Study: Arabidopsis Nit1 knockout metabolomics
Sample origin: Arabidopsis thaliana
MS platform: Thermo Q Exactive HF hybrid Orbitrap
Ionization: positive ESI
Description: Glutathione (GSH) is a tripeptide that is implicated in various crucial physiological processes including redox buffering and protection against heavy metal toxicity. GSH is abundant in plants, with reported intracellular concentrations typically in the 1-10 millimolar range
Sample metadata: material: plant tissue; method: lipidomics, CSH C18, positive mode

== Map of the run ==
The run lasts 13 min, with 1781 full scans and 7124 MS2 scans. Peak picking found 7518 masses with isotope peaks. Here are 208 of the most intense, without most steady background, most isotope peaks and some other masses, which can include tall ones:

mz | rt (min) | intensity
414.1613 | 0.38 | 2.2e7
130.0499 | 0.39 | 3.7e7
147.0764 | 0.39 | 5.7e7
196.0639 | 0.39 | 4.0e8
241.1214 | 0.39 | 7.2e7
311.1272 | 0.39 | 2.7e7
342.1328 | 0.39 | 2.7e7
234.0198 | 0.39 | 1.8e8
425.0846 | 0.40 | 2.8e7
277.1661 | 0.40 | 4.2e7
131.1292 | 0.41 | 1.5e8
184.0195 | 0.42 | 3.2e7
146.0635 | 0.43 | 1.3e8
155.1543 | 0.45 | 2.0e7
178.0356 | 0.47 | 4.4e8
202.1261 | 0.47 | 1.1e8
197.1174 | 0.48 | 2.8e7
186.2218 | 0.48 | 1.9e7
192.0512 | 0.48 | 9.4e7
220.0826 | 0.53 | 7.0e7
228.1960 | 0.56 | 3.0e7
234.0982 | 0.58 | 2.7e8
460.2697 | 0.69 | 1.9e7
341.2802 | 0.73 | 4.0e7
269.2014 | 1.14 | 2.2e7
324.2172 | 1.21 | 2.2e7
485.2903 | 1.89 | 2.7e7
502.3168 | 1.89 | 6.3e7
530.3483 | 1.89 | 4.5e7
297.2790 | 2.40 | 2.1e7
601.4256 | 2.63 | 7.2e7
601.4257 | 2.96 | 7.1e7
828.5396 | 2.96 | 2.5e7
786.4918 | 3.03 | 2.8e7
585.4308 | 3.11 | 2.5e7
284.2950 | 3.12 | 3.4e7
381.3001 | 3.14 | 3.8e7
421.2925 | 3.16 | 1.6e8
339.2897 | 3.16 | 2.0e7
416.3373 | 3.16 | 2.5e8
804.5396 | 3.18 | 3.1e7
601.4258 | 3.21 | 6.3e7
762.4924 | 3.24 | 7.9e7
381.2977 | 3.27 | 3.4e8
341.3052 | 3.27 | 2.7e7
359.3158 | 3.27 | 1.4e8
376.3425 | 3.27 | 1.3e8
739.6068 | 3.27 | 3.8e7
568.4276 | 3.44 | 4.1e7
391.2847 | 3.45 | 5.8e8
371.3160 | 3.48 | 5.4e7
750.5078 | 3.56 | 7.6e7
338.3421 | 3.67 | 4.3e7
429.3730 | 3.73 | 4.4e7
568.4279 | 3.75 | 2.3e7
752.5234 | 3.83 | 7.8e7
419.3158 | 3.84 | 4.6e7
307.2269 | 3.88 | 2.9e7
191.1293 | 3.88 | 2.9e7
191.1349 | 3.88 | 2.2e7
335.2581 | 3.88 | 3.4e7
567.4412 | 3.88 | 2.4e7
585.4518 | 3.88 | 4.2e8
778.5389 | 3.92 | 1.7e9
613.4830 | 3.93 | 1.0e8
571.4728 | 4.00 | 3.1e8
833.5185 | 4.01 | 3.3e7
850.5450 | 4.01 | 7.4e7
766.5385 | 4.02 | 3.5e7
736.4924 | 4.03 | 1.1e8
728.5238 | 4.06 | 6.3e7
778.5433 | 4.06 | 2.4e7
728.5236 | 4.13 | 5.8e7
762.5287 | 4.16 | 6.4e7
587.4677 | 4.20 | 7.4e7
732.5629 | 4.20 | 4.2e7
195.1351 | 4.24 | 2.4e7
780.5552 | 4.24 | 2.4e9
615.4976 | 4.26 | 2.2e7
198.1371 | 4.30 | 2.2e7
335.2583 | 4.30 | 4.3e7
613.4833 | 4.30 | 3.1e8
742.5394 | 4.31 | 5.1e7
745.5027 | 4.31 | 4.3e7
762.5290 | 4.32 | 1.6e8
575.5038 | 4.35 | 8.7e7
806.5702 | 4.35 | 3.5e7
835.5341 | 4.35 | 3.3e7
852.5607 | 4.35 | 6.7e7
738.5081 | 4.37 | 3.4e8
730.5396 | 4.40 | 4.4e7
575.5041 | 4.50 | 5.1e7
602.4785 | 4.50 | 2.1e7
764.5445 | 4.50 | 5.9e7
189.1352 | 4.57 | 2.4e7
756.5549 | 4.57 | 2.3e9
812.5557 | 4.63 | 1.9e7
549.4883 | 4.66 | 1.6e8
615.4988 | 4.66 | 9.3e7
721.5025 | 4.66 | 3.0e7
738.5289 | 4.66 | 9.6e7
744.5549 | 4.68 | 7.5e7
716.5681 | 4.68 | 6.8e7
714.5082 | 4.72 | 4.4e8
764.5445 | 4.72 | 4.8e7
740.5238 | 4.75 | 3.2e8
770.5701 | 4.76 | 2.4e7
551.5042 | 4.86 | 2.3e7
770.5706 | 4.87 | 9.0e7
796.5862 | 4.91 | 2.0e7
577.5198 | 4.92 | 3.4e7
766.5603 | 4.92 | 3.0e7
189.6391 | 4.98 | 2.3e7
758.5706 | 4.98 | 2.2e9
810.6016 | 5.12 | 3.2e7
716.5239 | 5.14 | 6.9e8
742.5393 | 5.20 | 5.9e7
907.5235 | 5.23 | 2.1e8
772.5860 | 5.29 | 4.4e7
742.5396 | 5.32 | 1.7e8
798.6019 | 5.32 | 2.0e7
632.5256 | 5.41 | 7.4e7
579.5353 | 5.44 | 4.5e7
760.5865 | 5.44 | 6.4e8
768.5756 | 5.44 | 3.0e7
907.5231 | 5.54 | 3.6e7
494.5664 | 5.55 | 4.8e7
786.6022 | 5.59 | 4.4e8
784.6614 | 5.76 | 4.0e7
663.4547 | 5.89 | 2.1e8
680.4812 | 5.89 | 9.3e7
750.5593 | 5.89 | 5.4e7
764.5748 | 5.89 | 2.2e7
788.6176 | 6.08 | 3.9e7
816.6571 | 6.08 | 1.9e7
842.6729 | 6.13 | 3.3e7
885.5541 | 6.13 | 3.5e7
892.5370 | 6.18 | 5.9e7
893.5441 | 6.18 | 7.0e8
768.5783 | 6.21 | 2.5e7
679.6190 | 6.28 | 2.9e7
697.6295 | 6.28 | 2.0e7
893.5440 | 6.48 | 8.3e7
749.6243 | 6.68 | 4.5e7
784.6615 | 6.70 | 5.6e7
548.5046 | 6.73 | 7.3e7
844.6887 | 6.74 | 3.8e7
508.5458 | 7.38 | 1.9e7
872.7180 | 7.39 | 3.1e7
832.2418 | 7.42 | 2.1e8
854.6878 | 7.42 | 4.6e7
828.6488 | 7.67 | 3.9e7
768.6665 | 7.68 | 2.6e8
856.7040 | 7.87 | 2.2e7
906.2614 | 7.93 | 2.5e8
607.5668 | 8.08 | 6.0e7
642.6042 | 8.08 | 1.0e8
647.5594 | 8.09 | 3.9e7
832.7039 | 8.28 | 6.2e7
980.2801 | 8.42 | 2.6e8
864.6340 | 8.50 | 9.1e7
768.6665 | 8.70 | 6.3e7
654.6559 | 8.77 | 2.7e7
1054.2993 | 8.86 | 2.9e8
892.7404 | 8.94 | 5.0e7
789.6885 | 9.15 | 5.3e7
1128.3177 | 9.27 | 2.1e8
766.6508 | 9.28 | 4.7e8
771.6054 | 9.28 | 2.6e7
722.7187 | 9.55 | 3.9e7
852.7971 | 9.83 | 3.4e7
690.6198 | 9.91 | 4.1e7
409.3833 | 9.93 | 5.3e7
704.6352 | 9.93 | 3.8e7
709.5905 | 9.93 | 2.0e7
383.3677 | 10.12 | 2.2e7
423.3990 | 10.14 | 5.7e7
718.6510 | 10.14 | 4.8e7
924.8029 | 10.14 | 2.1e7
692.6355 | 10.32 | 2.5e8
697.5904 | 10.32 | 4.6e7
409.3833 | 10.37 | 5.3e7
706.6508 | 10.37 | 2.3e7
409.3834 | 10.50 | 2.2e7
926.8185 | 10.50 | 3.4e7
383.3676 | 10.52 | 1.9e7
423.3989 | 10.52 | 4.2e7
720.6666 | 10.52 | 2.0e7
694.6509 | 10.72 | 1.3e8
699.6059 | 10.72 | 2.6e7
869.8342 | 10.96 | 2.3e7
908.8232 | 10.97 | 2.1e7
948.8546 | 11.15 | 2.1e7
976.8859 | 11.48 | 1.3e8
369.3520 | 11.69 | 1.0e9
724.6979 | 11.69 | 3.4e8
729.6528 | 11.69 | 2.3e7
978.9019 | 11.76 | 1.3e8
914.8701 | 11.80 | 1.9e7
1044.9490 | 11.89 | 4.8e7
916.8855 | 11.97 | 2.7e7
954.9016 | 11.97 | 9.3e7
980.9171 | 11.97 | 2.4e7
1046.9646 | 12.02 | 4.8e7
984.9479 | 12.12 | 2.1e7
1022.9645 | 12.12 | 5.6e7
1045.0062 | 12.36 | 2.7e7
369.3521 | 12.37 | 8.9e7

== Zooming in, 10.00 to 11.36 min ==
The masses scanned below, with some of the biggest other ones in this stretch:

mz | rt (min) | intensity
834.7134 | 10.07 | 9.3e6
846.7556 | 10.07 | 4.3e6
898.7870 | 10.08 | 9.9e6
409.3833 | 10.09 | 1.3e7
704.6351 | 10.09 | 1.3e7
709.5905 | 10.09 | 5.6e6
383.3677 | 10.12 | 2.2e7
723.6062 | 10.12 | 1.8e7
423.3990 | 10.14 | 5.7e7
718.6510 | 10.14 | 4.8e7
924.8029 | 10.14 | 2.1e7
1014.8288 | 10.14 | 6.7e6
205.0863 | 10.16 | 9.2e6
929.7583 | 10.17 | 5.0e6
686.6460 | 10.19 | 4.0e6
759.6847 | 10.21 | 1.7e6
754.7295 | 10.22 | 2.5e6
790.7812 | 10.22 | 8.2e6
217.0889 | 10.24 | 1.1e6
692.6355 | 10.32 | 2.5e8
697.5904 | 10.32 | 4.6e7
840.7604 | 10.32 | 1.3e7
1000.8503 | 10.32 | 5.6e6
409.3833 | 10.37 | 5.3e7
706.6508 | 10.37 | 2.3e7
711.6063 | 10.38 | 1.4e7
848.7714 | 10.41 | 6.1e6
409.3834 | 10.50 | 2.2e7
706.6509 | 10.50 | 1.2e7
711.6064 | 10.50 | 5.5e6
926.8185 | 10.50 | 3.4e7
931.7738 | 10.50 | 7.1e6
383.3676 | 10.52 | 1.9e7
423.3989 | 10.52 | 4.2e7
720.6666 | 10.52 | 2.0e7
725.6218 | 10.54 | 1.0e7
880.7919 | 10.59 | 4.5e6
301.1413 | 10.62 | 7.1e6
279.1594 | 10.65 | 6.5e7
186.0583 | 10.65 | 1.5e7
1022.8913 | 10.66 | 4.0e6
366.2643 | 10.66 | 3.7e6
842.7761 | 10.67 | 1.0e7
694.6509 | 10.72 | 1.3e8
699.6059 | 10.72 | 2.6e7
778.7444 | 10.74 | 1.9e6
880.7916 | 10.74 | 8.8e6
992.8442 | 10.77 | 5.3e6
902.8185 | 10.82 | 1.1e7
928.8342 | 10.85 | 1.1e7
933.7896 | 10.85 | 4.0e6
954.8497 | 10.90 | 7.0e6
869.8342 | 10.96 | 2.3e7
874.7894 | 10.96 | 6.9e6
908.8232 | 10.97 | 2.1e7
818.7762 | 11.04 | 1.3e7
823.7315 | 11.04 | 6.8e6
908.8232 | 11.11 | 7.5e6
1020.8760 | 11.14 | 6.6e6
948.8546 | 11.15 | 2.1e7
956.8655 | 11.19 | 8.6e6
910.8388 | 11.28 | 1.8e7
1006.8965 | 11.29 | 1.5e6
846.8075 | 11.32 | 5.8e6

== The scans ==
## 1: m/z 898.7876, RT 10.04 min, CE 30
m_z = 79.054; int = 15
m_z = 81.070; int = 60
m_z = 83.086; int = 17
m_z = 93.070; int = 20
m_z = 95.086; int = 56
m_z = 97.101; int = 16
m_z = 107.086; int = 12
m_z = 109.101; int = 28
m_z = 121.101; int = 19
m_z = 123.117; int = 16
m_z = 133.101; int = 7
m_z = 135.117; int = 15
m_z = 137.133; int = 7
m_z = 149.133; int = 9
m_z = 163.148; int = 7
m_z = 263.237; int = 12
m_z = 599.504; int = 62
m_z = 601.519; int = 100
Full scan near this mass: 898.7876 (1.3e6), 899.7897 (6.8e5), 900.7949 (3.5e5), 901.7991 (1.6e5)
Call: Level 3: TG 54:5 | C57H100O6 | [M+NH4]+. Only the total of carbons and double bonds is known.
Peak assignments:
601.519 = C39H69O4+
599.504 = C39H67O4+
263.237 = C18H31O+
163.148 = C12H19+
149.133 = C11H17+
137.133 = C10H17+
135.117 = C10H15+
133.101 = C10H13+
123.117 = C9H15+
109.101 = C8H13+
107.086 = C8H11+
97.101 = C7H13+
95.086 = C7H11+
93.070 = C7H9+
83.086 = C6H11+
81.070 = C6H9+
79.054 = C6H7+

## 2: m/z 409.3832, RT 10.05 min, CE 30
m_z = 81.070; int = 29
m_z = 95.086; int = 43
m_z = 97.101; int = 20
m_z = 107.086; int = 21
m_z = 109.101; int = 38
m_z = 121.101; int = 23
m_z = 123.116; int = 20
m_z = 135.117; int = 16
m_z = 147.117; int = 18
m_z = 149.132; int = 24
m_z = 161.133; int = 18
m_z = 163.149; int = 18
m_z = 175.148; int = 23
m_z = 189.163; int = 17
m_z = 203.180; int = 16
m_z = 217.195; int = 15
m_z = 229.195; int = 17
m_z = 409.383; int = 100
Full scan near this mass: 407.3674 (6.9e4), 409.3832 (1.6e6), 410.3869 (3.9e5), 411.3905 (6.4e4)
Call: Ion formula C30H49+; adduct and structure open.
Peak assignments:
409.383 = C30H49+ (precursor)
229.195 = C17H25+
217.195 = C16H25+
203.180 = C15H23+
189.163 = C14H21+
175.148 = C13H19+
163.149 = C12H19+
161.133 = C12H17+
149.132 = C11H17+
147.117 = C11H15+
135.117 = C10H15+
123.116 = C9H15+
109.101 = C8H13+
107.086 = C8H11+
97.101 = C7H13+
95.086 = C7H11+
81.070 = C6H9+

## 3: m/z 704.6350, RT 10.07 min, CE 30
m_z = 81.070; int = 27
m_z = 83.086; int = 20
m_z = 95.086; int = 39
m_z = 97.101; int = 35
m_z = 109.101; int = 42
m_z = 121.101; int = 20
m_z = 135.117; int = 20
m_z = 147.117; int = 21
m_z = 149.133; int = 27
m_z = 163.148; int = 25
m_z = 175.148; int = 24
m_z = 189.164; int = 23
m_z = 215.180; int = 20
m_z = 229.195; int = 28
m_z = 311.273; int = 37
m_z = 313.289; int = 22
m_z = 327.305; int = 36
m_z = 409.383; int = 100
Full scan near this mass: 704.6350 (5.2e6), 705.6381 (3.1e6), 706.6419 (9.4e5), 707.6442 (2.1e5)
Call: Likely formula C48H78O2 ([M+NH4]+, ion C48H82NO2+).
Structure candidates for C48H78O2 [M+NH4]+, most likely first:
C=C(CCC(C)C1CCC2(C)C3CCC4C(C)C(OC(=O)CCCCCCCC=CCC=CCC=CCC)CCC45CC35CCC12C)C(C)C 0.08
C=C(C)C(CC)CCC(C)C1CCC2=C3CCC4C(C)C(OC(=O)CCCCCCCC=CCC=CCC=CCC)CCC4(C)C3CCC21C (in silico) 0.04
something else 0.88
Peak assignments:
409.383 = C30H49+
327.305 = C24H39+
313.289 = C23H37+
311.273 = C23H35+
229.195 = C17H25+
215.180 = C16H23+
189.164 = C14H21+
175.148 = C13H19+
163.148 = C12H19+
149.133 = C11H17+
147.117 = C11H15+
135.117 = C10H15+
109.101 = C8H13+
97.101 = C7H13+
95.086 = C7H11+
83.086 = C6H11+
81.070 = C6H9+

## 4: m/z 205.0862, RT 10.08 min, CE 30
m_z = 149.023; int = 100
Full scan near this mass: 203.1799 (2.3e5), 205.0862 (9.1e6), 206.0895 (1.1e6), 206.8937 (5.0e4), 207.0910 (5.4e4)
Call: Ion formula C12H13O3+; adduct and structure open.
Peak assignments:
149.023 = C8H5O3+ (loss of C4H8)

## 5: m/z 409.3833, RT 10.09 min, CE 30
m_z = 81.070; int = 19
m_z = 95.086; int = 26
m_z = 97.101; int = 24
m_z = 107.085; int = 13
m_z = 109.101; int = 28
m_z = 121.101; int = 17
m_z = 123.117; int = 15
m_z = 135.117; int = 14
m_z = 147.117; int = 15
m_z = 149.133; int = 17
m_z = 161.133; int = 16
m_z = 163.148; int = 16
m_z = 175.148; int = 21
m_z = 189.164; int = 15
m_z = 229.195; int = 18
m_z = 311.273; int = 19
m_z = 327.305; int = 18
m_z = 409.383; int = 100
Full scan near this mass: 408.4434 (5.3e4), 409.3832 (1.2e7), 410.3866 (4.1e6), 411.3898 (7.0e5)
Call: Comes out with scan 3, whose fragments include this mass, so it may be a piece formed before the scan. Without that clue: Ion formula C30H49+; adduct and structure open.
Peak assignments:
409.383 = C30H49+ (precursor)
327.305 = C24H39+ (loss of C6H10)
311.273 = C23H35+ (loss of C7H14)
229.195 = C17H25+
189.164 = C14H21+
175.148 = C13H19+
163.148 = C12H19+
161.133 = C12H17+
149.133 = C11H17+
147.117 = C11H15+
135.117 = C10H15+
123.117 = C9H15+
109.101 = C8H13+
107.085 = C8H11+
97.101 = C7H13+
95.086 = C7H11+
81.070 = C6H9+

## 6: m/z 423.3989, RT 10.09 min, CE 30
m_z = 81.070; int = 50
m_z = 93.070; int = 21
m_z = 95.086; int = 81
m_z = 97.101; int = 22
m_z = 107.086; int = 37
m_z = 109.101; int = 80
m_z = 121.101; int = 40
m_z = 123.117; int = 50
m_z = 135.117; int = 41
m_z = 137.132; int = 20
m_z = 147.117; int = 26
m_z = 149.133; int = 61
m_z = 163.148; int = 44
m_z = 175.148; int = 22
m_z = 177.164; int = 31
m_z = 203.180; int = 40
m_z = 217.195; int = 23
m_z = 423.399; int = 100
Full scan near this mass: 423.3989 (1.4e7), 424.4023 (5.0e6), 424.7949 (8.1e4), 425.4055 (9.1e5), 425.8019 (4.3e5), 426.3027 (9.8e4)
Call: Ion formula C31H51+; adduct and structure open. May be an in-source fragment.
Peak assignments:
423.399 = C31H51+ (precursor)
217.195 = C16H25+
203.180 = C15H23+
177.164 = C13H21+
175.148 = C13H19+
163.148 = C12H19+
149.133 = C11H17+
147.117 = C11H15+
137.132 = C10H17+
135.117 = C10H15+
123.117 = C9H15+
109.101 = C8H13+
107.086 = C8H11+
97.101 = C7H13+
95.086 = C7H11+
93.070 = C7H9+
81.070 = C6H9+

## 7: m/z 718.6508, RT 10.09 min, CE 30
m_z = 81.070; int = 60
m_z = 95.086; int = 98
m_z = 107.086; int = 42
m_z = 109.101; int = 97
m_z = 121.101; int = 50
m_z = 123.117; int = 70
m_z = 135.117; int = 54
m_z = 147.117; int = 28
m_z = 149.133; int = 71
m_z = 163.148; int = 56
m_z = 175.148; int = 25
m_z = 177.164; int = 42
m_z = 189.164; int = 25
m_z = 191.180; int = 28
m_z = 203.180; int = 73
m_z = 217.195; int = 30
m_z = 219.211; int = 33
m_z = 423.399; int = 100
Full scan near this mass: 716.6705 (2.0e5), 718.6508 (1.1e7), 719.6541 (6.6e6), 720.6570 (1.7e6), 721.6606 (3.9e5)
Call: Likely formula C49H80O2 ([M+NH4]+, ion C49H84NO2+).
Structure candidates for C49H80O2 [M+NH4]+, most likely first:
C=C(CCC(C)C1CCC2(C)C3CCC4C(C)(C)C(OC(=O)CCCCCCCC=CCC=CCC=CCC)CCC45CC35CCC12C)C(C)C (in silico) 0.18
CCC=CCC=CCC=CCCCCCCCC(=O)OC1CCC2(C)C3=C(CCC2C1C)C1(C)CCC(C(C)CCC(CC)=C(C)C)C1(C)CC3 0.03
something else 0.79
Peak assignments:
423.399 = C31H51+
219.211 = C16H27+
217.195 = C16H25+
203.180 = C15H23+
191.180 = C14H23+
189.164 = C14H21+
177.164 = C13H21+
175.148 = C13H19+
163.148 = C12H19+
149.133 = C11H17+
147.117 = C11H15+
135.117 = C10H15+
123.117 = C9H15+
109.101 = C8H13+
107.086 = C8H11+
95.086 = C7H11+
81.070 = C6H9+

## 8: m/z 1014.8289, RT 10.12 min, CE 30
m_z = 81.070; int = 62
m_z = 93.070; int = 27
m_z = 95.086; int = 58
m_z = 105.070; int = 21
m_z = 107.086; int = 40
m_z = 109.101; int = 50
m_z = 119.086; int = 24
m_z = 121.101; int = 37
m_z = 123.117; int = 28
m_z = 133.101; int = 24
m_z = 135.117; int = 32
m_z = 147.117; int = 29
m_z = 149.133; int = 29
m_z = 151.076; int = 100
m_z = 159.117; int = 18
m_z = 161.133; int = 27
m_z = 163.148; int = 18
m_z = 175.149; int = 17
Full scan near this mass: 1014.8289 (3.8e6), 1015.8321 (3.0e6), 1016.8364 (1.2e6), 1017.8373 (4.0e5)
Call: Low-mass fragments fit 163.148 C12H19+, 161.133 C12H17+, 159.117 C12H15+, 151.076 C9H11O2+, 149.133 C11H17+, 147.117 C11H15+, 135.117 C10H15+, 133.101 C10H13+, 123.117 C9H15+, 119.086 C9H11+, 109.101 C8H13+, 107.086 C8H11+, 105.070 C8H9+, 95.086 C7H11+, 93.070 C7H9+, 81.070 C6H9+.

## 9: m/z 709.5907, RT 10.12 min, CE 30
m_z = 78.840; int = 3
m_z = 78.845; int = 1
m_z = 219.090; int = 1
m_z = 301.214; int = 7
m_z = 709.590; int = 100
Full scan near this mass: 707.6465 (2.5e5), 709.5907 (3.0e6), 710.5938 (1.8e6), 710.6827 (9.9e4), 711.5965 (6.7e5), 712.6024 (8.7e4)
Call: Comes out with scan 3, and the two masses fit one molecule, C48H78O2, as [M+NH4]+ there and [M+Na]+ here. The ion is then C48H78NaO2+.
Peak assignments:
709.590 = C48H78NaO2+ (precursor)
301.214 = C18H30NaO2+

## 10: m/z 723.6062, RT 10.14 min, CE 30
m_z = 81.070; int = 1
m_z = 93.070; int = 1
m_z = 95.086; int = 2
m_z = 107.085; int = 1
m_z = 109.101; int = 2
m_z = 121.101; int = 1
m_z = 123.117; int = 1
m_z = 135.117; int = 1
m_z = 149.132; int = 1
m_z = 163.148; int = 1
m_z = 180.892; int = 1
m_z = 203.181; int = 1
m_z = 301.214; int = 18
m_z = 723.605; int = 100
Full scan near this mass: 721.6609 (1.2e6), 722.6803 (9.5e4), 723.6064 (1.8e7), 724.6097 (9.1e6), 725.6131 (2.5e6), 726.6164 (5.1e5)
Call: Elutes with scan 7, and the two masses fit one molecule, C49H80O2, as [M+NH4]+ there and [M+Na]+ here. So this ion is probably C49H80NaO2+.
Peak assignments:
723.605 = C49H80NaO2+ (precursor)
301.214 = C18H30NaO2+
163.148 = C12H19+
149.132 = C11H17+
135.117 = C10H15+
123.117 = C9H15+
109.101 = C8H13+
107.085 = C8H11+
95.086 = C7H11+
93.070 = C7H9+
81.070 = C6H9+

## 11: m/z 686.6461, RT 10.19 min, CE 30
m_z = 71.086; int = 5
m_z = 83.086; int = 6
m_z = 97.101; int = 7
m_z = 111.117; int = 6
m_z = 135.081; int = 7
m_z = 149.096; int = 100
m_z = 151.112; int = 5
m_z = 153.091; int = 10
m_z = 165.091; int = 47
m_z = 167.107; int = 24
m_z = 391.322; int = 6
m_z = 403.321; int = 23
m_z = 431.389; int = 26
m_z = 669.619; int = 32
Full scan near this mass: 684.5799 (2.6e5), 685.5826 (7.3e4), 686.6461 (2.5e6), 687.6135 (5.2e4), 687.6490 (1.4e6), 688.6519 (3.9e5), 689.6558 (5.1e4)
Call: Tentatively CCCCCCCCCCCCCCCC(=O)Oc1c(C)c(C)c2c(c1C)CCC(C)(CCCC(C)CCCC(C)CCCC(C)C)O2 or a related isomer (C45H80O3, [M+NH4]+).
Peak assignments:
669.619 = C45H81O3+ (loss of NH3)
431.389 = C29H51O2+
403.321 = C26H43O3+
391.322 = C25H43O3+
167.107 = C10H15O2+
165.091 = C10H13O2+
153.091 = C9H13O2+
151.112 = C10H15O+
149.096 = C10H13O+
135.081 = C9H11O+
111.117 = C8H15+
97.101 = C7H13+
83.086 = C6H11+
71.086 = C5H11+

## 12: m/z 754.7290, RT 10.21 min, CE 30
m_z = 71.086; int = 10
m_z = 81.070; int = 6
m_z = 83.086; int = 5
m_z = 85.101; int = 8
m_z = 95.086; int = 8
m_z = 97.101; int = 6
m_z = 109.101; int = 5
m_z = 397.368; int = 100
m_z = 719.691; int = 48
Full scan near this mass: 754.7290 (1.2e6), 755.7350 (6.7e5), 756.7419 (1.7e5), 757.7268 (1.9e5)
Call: [M+NH4]+ of DG 22:0_22:0, C47H92O5 (rule-based lipid annotation).
Peak assignments:
719.691 = C47H91O4+ (loss of H2O + NH3)
397.368 = C25H49O3+
109.101 = C8H13+
97.101 = C7H13+
95.086 = C7H11+
85.101 = C6H13+
83.086 = C6H11+
81.070 = C6H9+
71.086 = C5H11+

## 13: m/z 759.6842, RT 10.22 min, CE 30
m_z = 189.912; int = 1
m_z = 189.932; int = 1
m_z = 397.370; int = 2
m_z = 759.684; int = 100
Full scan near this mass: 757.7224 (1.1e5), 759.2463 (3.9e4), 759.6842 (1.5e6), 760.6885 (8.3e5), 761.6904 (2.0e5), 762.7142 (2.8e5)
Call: Comes out with scan 12, and together they fit one molecule, C47H92O5, as [M+NH4]+ there and [M+Na]+ here. That would make the ion C47H92NaO5+.

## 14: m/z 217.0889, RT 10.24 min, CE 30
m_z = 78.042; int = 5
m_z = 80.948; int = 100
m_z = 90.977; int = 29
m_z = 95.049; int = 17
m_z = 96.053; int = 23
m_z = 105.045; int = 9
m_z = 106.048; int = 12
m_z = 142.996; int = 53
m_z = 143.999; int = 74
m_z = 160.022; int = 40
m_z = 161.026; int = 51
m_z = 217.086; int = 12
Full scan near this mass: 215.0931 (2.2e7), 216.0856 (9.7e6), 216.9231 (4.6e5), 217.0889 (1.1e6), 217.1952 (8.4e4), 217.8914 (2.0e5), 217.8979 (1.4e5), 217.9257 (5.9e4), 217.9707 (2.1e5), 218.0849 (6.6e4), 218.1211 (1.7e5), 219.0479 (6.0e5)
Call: Precursor loses C4H8 to 161.026. Low-mass fragments fit 95.049 C6H7O+.

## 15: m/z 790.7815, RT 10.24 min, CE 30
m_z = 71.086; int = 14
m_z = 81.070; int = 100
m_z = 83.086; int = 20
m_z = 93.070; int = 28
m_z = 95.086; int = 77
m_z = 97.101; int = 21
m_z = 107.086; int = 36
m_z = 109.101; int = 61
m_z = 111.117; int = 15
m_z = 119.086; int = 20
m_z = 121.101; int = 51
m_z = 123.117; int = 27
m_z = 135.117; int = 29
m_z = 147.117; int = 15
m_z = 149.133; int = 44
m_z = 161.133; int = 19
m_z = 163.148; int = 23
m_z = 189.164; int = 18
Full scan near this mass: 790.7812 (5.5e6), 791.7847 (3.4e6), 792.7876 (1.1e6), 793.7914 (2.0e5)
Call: Tentative composition C55H100NO+.
Peak assignments:
189.164 = C14H21+
163.148 = C12H19+
161.133 = C12H17+
149.133 = C11H17+
147.117 = C11H15+
135.117 = C10H15+
123.117 = C9H15+
119.086 = C9H11+
111.117 = C8H15+
109.101 = C8H13+
107.086 = C8H11+
97.101 = C7H13+
95.086 = C7H11+
93.070 = C7H9+
83.086 = C6H11+
81.070 = C6H9+
71.086 = C5H11+

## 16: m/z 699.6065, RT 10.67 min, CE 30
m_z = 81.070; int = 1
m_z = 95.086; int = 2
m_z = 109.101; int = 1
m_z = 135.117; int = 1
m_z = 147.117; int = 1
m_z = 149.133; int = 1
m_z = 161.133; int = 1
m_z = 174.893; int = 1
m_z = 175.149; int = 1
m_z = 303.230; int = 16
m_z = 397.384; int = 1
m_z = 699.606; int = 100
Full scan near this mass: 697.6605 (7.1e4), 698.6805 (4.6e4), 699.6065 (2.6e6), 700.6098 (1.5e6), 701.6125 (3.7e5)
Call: Likely SE 29:1/18:2, CCCCCC=CCC=CCCCCCCCC(=O)OC1CCC2(C)C(=CCC3C2CCC2(C)C(C(C)CCC(CC)C(C)C)CCC32)C1 or a close isomer (C47H80O2, [M+Na]+).
Peak assignments:
699.606 = C47H80NaO2+ (precursor)
397.384 = C29H49+
303.230 = C18H32NaO2+
175.149 = C13H19+
161.133 = C12H17+
149.133 = C11H17+
147.117 = C11H15+
135.117 = C10H15+
109.101 = C8H13+
95.086 = C7H11+
81.070 = C6H9+

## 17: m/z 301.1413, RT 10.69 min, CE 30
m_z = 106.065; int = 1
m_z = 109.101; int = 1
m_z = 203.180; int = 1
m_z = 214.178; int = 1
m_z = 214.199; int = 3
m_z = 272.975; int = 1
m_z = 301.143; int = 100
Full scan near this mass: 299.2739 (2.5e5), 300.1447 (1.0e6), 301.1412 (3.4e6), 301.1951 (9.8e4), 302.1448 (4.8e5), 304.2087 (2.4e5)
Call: Tentative composition C16H22NaO4+. This scan alone may not settle the call.

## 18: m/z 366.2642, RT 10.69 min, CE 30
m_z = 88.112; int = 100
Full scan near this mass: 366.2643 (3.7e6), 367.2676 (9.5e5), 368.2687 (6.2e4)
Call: Tentative composition C21H36NO4+. This scan alone may not settle the call.
Peak assignments:
88.112 = C5H14N+

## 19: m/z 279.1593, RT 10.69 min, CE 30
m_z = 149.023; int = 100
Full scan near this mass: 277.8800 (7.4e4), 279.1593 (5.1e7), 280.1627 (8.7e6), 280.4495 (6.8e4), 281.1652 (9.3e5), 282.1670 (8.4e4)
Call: Tentatively Dibutyl phthalate, CCCCOC(=O)c1ccccc1C(=O)OCCCC or a related isomer (C16H22O4, [M+H]+). Likely class: Benzene and substituted derivatives.
Structure candidates for C16H22O4 [M+H]+, most likely first:
Dibutyl phthalate, CCCCOC(=O)c1ccccc1C(=O)OCCCC 0.48
Diisobutyl phthalate, CC(C)COC(=O)c1ccccc1C(=O)OCC(C)C 0.07
Octyl hydrogen phthalate, CCCCCCCCOC(=O)c1ccccc1C(=O)O 0.06
something else 0.39
Peak assignments:
149.023 = C8H5O3+

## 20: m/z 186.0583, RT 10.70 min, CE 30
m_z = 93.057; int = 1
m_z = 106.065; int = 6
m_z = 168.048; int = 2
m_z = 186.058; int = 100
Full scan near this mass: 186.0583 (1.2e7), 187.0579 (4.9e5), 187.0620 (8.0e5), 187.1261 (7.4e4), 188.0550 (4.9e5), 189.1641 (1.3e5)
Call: Tentative composition C8H12NO2S+. This spectrum alone may not be enough to confirm it.
Peak assignments:
186.058 = C8H12NO2S+ (precursor)
168.048 = C8H10NOS+ (loss of H2O)
106.065 = C7H8N+ (loss of CH4O2S)
93.057 = C6H7N+•

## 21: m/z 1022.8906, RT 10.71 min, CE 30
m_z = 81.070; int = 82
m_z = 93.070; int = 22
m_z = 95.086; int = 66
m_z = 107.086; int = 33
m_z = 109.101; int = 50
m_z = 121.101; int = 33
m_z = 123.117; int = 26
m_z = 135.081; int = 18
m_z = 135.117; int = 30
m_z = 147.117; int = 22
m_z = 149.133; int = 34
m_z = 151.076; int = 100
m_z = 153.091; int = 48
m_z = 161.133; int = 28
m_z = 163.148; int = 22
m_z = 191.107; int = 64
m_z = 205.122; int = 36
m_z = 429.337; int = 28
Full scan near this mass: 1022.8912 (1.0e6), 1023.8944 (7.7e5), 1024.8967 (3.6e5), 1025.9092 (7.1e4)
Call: Low-mass fragments fit 161.133 C12H17+, 153.091 C9H13O2+, 151.076 C9H11O2+, 149.133 C11H17+, 147.117 C11H15+, 135.117 C10H15+, 135.081 C9H11O+, 123.117 C9H15+, 109.101 C8H13+, 107.086 C8H11+, 95.086 C7H11+, 93.070 C7H9+, 81.070 C6H9+.

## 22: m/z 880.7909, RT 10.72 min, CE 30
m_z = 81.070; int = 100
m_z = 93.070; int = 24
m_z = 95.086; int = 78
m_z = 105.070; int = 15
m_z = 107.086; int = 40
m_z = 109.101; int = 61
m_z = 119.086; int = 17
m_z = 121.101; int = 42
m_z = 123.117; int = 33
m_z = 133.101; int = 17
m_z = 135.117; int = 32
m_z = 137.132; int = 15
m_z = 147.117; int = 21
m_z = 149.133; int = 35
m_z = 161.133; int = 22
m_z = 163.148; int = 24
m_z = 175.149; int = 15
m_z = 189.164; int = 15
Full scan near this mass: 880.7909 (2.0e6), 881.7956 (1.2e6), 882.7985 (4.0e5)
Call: Low-mass fragments fit 163.148 C12H19+, 161.133 C12H17+, 149.133 C11H17+, 147.117 C11H15+, 137.132 C10H17+, 135.117 C10H15+, 133.101 C10H13+, 123.117 C9H15+, 119.086 C9H11+, 109.101 C8H13+, 107.086 C8H11+, 105.070 C8H9+, 95.086 C7H11+, 93.070 C7H9+, 81.070 C6H9+.

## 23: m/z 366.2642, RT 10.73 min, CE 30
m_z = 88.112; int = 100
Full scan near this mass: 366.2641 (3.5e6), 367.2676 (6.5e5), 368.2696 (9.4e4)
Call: Tentative composition C21H36NO4+.
Peak assignments:
88.112 = C5H14N+

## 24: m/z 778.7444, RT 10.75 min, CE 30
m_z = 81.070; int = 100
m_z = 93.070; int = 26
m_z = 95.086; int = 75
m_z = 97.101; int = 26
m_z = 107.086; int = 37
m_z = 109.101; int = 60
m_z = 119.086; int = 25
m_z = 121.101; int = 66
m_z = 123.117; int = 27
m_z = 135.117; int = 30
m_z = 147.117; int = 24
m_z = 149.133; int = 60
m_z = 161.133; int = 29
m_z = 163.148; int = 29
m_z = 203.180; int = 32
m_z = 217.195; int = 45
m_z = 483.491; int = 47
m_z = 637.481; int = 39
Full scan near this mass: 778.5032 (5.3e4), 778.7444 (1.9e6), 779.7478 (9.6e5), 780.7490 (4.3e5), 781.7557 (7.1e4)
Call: Low-mass fragments fit 163.148 C12H19+, 161.133 C12H17+, 149.133 C11H17+, 147.117 C11H15+, 135.117 C10H15+, 123.117 C9H15+, 119.086 C9H11+, 109.101 C8H13+, 107.086 C8H11+, 97.101 C7H13+, 95.086 C7H11+, 93.070 C7H9+, 81.070 C6H9+.

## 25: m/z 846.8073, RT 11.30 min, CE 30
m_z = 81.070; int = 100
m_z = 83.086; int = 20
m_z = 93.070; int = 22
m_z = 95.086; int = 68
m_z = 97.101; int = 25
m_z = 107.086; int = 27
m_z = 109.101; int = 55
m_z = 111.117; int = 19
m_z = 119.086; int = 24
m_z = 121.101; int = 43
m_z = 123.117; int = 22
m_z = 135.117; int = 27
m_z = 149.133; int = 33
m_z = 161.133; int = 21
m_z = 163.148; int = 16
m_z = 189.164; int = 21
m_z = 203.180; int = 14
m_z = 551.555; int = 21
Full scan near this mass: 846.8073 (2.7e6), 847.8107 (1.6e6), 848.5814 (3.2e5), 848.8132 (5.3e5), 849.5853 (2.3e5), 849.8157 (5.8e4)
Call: Tentative composition C58H104NO2+.
Peak assignments:
551.555 = C40H71+
203.180 = C15H23+
189.164 = C14H21+
163.148 = C12H19+
161.133 = C12H17+
149.133 = C11H17+
135.117 = C10H15+
123.117 = C9H15+
119.086 = C9H11+
111.117 = C8H15+
109.101 = C8H13+
107.086 = C8H11+
97.101 = C7H13+
95.086 = C7H11+
93.070 = C7H9+
83.086 = C6H11+
81.070 = C6H9+

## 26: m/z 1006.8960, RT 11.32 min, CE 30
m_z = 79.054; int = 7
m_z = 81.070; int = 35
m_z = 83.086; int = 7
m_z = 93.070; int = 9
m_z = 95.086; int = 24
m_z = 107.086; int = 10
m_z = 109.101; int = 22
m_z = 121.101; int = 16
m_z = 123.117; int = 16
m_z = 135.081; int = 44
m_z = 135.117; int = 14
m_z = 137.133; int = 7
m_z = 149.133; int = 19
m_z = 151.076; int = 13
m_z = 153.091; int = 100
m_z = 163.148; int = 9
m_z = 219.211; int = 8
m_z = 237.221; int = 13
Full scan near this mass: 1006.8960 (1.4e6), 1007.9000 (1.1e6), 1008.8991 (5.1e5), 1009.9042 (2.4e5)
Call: Low-mass fragments fit 163.148 C12H19+, 153.091 C9H13O2+, 151.076 C9H11O2+, 149.133 C11H17+, 137.133 C10H17+, 135.117 C10H15+, 135.081 C9H11O+, 123.117 C9H15+, 109.101 C8H13+, 107.086 C8H11+, 95.086 C7H11+, 93.070 C7H9+, 83.086 C6H11+, 81.070 C6H9+, 79.054 C6H7+.

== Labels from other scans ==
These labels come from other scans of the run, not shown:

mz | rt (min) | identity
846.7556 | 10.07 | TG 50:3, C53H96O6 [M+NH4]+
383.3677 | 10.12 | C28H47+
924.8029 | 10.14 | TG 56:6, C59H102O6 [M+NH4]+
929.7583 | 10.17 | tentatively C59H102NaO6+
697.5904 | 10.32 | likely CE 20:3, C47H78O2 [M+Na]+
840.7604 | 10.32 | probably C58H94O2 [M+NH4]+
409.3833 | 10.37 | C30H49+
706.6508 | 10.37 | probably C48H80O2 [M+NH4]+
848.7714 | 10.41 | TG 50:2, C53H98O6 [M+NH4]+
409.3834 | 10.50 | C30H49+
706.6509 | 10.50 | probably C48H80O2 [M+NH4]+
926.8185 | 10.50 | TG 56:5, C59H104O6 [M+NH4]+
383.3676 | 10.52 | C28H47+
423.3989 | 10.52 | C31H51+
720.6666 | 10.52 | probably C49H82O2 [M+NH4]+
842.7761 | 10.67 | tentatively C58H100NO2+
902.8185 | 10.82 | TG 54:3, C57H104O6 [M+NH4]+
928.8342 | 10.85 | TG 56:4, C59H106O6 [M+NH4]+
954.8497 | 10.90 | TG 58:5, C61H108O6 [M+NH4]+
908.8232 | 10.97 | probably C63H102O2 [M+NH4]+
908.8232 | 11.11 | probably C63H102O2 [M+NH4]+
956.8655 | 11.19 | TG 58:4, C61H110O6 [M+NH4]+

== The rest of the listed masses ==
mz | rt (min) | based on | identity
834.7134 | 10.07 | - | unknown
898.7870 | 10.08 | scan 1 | TG 54:5, C57H100O6 [M+NH4]+
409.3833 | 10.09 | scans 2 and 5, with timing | C30H49+, probably an in-source fragment of the molecule that gives 704.6351 (C48H78O2)
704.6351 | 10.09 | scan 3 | probably C48H78O2 [M+NH4]+
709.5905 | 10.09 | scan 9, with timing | probably [M+Na]+ of the molecule that gives 704.6351 (C48H78O2)
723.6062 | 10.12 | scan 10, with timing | probably [M+Na]+ of the molecule that gives 718.6510 (C49H80O2)
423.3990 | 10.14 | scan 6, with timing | C31H51+, probably an in-source fragment of the molecule that gives 718.6510 (C49H80O2)
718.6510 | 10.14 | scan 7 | probably C49H80O2 [M+NH4]+
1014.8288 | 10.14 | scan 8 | unknown
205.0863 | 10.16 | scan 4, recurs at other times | C12H13O3+ (perhaps background, or a peak's tail)
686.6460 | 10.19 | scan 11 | tentatively CCCCCCCCCCCCCCCC(=O)Oc1c(C)c(C)c2c(c1C)CCC(C)(CCCC(C)CCCC(C)CCCC(C)C)O2 or an isomer, C45H80O3 [M+NH4]+
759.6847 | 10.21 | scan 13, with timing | probably [M+Na]+ of the molecule that gives 754.7295 (DG 22:0_22:0)
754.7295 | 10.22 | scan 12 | DG 22:0_22:0, C47H92O5 [M+NH4]+
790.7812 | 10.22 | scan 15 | tentatively C55H100NO+
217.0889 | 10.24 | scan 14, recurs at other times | unknown (perhaps background, or a peak's tail)
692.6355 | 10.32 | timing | probably [M+NH4]+ of the molecule that gives 697.5904 (likely CE 20:3)
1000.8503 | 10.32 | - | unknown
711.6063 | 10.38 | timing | probably [M+Na]+ of the molecule that gives 706.6508 (C48H80O2)
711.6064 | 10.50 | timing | probably [M+Na]+ of the molecule that gives 706.6509 (C48H80O2)
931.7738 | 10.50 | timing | probably [M+Na]+ of the molecule that gives 926.8185 (TG 56:5)
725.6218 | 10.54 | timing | probably [M+Na]+ of the molecule that gives 720.6666 (C49H82O2)
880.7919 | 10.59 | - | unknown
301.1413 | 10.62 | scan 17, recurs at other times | tentatively C16H22NaO4+ (perhaps background, or a peak's tail)
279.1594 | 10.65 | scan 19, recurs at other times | tentatively Dibutyl phthalate or an isomer, C16H22O4 [M+H]+, usually a lab contaminant (perhaps background, or a peak's tail)
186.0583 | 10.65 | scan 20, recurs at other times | tentatively C8H12NO2S+ (perhaps background, or a peak's tail)
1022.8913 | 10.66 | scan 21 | unknown
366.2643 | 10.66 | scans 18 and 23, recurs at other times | tentatively C21H36NO4+ (perhaps background, or a peak's tail)
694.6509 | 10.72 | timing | probably [M+NH4]+ of the molecule that gives 699.6059 (likely SE 29:1/18:2 or an isomer)
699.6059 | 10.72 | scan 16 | likely SE 29:1/18:2 or an isomer, C47H80O2 [M+Na]+
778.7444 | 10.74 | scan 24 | unknown
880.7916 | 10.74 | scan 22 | unknown
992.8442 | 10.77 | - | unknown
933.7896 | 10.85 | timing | probably [M+Na]+ of the molecule that gives 928.8342 (TG 56:4)
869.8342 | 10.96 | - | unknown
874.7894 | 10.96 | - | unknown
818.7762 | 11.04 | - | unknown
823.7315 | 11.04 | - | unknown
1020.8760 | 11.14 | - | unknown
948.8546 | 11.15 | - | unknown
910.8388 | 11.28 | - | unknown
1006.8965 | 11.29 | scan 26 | unknown
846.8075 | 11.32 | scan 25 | tentatively C58H104NO2+

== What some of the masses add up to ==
- At 10.09 min, 3 masses probably come from one molecule, C48H78O2: 704.6351 [M+NH4]+, 709.5905 [M+Na]+ and 409.3833 fragment.
- At 10.14 min, 3 masses probably come from one molecule, C49H80O2: 718.6510 [M+NH4]+, 723.6062 [M+Na]+ and 423.3990 fragment.
- At 10.22 min, 2 masses probably come from one molecule, DG 22:0_22:0 (C47H92O5): 754.7295 [M+NH4]+ and 759.6847 [M+Na]+.
- At 10.32 min, 2 masses probably come from one molecule, likely CE 20:3 (C47H78O2): 697.5904 [M+Na]+ and 692.6355 [M+NH4]+.
- At 10.37 min, 2 masses probably come from one molecule, C48H80O2: 706.6508 [M+NH4]+ and 711.6063 [M+Na]+.
- At 10.50 min, 2 masses probably come from one molecule, TG 56:5 (C59H104O6): 926.8185 [M+NH4]+ and 931.7738 [M+Na]+.
- At 10.50 min, 2 masses probably come from one molecule, C48H80O2: 706.6509 [M+NH4]+ and 711.6064 [M+Na]+.
- At 10.52 min, 2 masses probably come from one molecule, C49H82O2: 720.6666 [M+NH4]+ and 725.6218 [M+Na]+.
- At 10.72 min, 2 masses probably come from one molecule, likely SE 29:1/18:2 or an isomer (C47H80O2): 699.6059 [M+Na]+ and 694.6509 [M+NH4]+.
- At 10.85 min, 2 masses probably come from one molecule, TG 56:4 (C59H106O6): 928.8342 [M+NH4]+ and 933.7896 [M+Na]+.